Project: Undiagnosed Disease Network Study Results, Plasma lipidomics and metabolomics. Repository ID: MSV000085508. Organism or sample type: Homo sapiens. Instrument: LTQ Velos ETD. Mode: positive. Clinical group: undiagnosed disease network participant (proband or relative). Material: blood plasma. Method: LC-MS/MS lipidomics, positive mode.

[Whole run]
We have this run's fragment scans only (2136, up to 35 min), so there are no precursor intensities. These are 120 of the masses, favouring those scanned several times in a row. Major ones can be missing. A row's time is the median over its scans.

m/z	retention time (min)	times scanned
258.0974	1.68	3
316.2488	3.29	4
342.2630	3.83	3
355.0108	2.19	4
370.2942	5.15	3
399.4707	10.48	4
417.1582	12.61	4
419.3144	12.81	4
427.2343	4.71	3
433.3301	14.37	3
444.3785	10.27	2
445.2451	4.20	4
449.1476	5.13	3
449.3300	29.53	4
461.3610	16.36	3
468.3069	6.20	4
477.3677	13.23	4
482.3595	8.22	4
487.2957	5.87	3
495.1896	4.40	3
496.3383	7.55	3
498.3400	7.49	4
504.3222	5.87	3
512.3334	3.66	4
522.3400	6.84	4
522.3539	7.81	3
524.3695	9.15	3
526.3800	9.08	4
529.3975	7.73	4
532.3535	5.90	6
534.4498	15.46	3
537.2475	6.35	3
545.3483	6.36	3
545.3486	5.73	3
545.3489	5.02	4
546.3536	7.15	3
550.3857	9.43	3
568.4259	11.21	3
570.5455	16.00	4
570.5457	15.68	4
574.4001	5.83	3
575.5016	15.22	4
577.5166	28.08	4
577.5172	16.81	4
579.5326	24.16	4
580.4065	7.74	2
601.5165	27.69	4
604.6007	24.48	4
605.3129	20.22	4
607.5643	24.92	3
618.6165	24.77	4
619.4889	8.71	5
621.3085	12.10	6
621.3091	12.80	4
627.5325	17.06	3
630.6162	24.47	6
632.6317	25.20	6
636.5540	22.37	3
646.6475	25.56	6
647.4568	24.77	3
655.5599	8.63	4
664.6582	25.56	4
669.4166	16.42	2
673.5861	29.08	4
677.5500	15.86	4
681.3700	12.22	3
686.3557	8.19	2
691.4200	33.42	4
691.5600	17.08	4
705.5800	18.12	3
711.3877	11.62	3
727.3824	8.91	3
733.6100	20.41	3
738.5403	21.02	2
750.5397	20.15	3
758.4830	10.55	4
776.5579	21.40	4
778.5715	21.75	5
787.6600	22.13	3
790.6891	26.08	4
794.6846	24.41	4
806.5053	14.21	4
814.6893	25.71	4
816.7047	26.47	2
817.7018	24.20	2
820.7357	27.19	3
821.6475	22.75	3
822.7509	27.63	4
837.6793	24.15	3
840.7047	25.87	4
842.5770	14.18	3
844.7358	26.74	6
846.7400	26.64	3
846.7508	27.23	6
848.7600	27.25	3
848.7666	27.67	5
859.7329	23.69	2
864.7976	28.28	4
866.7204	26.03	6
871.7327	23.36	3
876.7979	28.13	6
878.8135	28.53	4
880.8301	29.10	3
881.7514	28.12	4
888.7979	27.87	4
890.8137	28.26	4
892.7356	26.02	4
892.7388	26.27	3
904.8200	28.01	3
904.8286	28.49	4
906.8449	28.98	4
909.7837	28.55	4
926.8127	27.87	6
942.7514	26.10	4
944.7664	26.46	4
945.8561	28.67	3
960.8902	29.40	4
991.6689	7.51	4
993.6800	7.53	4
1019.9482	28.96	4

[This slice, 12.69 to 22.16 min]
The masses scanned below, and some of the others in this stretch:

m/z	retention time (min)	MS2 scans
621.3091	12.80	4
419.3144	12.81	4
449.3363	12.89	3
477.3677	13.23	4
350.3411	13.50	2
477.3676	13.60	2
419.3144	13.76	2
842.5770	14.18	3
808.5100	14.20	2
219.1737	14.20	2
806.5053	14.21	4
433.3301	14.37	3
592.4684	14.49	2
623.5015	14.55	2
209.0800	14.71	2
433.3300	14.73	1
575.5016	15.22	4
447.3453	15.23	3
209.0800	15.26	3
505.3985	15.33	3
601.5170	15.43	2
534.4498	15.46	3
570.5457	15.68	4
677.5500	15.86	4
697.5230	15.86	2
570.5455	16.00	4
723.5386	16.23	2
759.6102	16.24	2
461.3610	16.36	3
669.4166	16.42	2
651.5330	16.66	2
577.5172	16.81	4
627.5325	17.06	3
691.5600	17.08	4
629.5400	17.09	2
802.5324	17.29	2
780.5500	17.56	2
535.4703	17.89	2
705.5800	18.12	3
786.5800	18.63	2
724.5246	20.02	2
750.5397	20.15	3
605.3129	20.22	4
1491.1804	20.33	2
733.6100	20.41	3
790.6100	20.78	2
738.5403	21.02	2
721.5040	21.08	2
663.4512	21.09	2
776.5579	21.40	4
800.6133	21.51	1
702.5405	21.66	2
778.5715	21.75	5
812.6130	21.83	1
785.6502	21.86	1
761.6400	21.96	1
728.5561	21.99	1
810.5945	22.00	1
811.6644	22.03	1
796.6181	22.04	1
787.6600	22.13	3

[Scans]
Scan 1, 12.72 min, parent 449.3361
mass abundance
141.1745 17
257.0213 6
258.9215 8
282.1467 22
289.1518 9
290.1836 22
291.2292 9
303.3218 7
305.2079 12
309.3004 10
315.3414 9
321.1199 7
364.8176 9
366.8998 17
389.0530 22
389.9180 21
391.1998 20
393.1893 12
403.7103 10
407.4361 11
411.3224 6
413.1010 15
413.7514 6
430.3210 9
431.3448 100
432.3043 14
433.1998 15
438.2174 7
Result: Ion formula probably C26H45N2O4+. This scan alone may not settle the call. Some main peaks are unassigned, so the spectrum may be mixed.

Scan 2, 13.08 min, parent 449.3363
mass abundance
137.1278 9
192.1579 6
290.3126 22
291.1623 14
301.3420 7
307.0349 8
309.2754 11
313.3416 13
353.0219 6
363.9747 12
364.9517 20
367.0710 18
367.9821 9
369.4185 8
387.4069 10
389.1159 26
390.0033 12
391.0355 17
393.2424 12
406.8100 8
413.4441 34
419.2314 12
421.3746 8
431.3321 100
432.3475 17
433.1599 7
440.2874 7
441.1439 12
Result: Ion formula probably C26H45N2O4+. This scan alone may not settle the call.

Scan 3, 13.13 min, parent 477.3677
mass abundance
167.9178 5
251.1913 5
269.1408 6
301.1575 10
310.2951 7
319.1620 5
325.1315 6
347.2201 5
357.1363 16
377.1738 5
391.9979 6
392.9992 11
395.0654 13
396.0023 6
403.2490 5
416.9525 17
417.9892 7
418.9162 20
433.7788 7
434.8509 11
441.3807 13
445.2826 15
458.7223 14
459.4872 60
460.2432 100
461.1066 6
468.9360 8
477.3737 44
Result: Ion formula probably C28H49N2O4+. This scan alone may not settle the call. Some main peaks are unassigned, so the spectrum may be mixed.

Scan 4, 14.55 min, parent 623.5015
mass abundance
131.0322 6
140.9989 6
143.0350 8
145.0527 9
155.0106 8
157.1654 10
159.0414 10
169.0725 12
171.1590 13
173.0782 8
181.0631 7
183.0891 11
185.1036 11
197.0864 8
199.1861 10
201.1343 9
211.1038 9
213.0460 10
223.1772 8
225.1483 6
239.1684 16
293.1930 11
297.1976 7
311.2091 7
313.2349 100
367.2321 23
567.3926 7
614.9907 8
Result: Ion formula C41H67O4+; adduct and structure open. This scan alone may not settle the call.

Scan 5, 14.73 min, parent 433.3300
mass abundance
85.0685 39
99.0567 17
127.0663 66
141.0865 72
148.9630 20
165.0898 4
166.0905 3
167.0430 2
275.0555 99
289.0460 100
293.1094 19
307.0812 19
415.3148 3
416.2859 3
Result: Ion formula probably C27H45O4+. This scan alone may not settle the call. Some main peaks are unassigned, so the spectrum may be mixed.

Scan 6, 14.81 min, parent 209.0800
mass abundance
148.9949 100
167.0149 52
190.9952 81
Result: Reads as calcium adduct ion (CaC5H17N2O4+). This scan alone may not settle the call.

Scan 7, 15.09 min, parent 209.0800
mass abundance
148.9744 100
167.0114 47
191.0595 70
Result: Ion formula probably C11H13O4+. Some main peaks are unassigned, so the spectrum may be mixed.

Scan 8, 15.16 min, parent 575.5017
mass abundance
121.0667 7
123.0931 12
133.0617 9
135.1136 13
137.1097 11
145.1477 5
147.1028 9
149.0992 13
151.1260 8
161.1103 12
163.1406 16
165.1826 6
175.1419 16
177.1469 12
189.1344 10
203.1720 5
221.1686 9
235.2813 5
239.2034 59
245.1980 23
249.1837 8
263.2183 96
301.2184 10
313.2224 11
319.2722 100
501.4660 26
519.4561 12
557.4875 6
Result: Ion formula probably C37H67O4+. This scan alone may not settle the call.

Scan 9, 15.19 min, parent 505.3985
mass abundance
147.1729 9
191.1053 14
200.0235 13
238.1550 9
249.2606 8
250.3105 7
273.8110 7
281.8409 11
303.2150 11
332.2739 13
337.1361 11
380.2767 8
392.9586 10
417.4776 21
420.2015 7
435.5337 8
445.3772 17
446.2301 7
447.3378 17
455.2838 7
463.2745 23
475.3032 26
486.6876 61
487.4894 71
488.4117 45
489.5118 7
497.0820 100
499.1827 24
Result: Ion formula probably C30H53N2O4+. This scan alone may not settle the call. Some main peaks are unassigned, so the spectrum may be mixed.

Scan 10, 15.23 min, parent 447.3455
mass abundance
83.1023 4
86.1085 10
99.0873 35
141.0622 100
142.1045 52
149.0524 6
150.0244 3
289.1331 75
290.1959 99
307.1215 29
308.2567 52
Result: Ion formula probably C28H47O4+. This scan alone may not settle the call. Some main peaks are unassigned, so the spectrum may be mixed.

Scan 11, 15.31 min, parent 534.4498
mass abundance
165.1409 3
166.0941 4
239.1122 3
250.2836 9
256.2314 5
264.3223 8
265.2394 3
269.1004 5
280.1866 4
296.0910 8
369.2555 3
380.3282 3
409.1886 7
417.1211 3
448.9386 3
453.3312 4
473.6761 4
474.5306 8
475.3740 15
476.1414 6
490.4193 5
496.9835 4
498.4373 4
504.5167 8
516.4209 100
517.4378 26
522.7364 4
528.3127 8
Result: Ion formula probably C33H60NO4+. This scan alone may not settle the call.

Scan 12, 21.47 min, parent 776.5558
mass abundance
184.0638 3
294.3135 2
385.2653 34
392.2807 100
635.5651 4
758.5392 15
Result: Ion formula C45H79NO7P+; adduct and structure open. This scan alone may not settle the call.

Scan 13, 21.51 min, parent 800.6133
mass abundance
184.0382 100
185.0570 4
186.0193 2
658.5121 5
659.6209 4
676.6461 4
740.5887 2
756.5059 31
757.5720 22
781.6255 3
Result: Likely formula C45H86NO8P ([M+H]+, ion C45H87NO8P+). Likely class: Glycerophospholipids. This scan alone may not settle the call.
Peak assignments:
- 757.5720: C43H82O8P+ (C2H5N lost)
- 184.0382: C11H6NO2+

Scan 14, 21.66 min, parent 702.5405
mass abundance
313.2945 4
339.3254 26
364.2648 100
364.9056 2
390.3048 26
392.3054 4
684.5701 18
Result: Ion formula C39H77NO7P+; adduct and structure open. This scan alone may not settle the call.

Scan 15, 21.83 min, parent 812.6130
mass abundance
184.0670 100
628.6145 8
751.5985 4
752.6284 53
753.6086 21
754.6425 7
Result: Ion formula probably C46H87NO8P+. Some main peaks are unassigned, so the spectrum may be mixed.

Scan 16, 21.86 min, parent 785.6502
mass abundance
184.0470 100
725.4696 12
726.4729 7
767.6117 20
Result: Ion formula probably C45H90N2O6P+.

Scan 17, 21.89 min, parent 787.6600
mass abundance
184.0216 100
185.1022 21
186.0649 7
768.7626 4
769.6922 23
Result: Ion formula probably C45H90N2O6P+. What was isolated is the M+2 isotope of that ion.

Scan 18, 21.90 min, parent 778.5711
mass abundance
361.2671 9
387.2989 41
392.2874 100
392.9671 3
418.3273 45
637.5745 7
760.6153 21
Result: Ion formula probably C45H81NO7P+. This scan alone may not settle the call.

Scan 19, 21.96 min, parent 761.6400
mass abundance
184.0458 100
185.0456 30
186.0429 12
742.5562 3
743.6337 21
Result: Ion formula probably C43H88N2O6P+. What was isolated is the M+2 isotope of that ion.

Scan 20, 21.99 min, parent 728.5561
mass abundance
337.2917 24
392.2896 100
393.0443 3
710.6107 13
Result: Likely the lipid PE 36:1 (C41H80NO8P, [M+H-H2O]+).
Peak assignments:
- 392.2896: C24H40O4+•

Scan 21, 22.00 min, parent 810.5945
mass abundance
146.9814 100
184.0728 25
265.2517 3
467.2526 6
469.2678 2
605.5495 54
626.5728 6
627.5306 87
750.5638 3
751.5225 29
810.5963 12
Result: Ion formula C44H86NNaO8P+; adduct and structure open. This scan alone may not settle the call.
Peak assignments:
- 810.5963: C44H86NNaO8P+ (precursor)
- 751.5225: C41H77NaO8P+ (C3H9N lost)
- 605.5495: C39H73O4+
- 467.2526: C23H41NaO6P+
- 146.9814: C2H5NaO4P+

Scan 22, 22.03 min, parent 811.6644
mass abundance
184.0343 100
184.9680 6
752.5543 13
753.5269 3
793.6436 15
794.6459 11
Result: Ion formula probably C47H92N2O6P+. This scan alone may not settle the call. Some main peaks are unassigned, so the spectrum may be mixed.

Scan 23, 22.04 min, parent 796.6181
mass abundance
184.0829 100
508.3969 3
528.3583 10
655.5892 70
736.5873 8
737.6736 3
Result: Ion formula probably C46H87NO7P+. This scan alone may not settle the call.

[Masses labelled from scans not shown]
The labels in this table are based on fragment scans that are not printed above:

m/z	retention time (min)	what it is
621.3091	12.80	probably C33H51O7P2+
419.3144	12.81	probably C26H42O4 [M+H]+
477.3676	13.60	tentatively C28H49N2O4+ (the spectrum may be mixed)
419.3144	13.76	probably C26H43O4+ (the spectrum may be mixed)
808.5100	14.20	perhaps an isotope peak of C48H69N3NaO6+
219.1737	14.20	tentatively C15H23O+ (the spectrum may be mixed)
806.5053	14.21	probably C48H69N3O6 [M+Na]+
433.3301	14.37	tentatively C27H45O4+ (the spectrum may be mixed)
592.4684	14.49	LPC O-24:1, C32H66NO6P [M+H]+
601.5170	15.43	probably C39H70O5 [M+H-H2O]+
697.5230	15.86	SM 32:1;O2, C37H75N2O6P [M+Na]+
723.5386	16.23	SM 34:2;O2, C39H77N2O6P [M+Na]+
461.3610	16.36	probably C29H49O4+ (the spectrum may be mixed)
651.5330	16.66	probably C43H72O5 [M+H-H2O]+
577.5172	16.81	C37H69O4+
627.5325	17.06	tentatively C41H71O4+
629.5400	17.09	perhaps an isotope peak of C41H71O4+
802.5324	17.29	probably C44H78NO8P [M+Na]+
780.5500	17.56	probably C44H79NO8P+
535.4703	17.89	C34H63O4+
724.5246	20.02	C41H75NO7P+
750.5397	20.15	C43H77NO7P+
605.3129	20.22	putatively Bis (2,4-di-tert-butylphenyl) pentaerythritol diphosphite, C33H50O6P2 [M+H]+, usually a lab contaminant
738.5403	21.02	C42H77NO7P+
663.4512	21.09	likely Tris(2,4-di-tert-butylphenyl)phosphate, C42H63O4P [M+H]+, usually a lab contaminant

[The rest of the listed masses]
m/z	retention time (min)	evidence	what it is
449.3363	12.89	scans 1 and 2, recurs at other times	tentatively C26H45N2O4+ (the spectrum may be mixed) (perhaps background, or a peak's tail)
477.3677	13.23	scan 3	tentatively C28H49N2O4+ (the spectrum may be mixed)
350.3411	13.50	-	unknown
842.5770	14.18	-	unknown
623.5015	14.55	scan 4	probably C41H67O4+
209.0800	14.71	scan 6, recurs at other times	probably a calcium adduct ion (perhaps background, or a peak's tail)
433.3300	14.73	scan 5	tentatively C27H45O4+ (the spectrum may be mixed)
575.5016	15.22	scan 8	tentatively C37H67O4+
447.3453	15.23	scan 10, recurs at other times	tentatively C28H47O4+ (the spectrum may be mixed) (perhaps background, or a peak's tail)
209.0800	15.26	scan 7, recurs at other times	tentatively C11H13O4+ (the spectrum may be mixed) (perhaps background, or a peak's tail)
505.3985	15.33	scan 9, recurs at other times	tentatively C30H53N2O4+ (the spectrum may be mixed) (perhaps background, or a peak's tail)
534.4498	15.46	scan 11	tentatively C33H60NO4+
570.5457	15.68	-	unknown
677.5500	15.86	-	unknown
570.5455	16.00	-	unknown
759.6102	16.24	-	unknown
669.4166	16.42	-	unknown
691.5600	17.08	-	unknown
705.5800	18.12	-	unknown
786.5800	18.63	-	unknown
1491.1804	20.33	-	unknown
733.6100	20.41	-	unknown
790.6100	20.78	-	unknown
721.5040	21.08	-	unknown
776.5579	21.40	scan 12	probably C45H79NO7P+
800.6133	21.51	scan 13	probably C45H86NO8P [M+H]+
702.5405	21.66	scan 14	probably C39H77NO7P+
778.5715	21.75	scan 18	tentatively C45H81NO7P+
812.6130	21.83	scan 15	tentatively C46H87NO8P+ (the spectrum may be mixed)
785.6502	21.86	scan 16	tentatively C45H90N2O6P+
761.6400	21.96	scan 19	perhaps an isotope peak of C43H88N2O6P+
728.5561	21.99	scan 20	likely PE 36:1, C41H80NO8P [M+H-H2O]+
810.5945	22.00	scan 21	probably C44H86NNaO8P+
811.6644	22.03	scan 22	tentatively C47H92N2O6P+ (the spectrum may be mixed)
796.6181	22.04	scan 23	tentatively C46H87NO7P+
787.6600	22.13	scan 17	perhaps an isotope peak of C45H90N2O6P+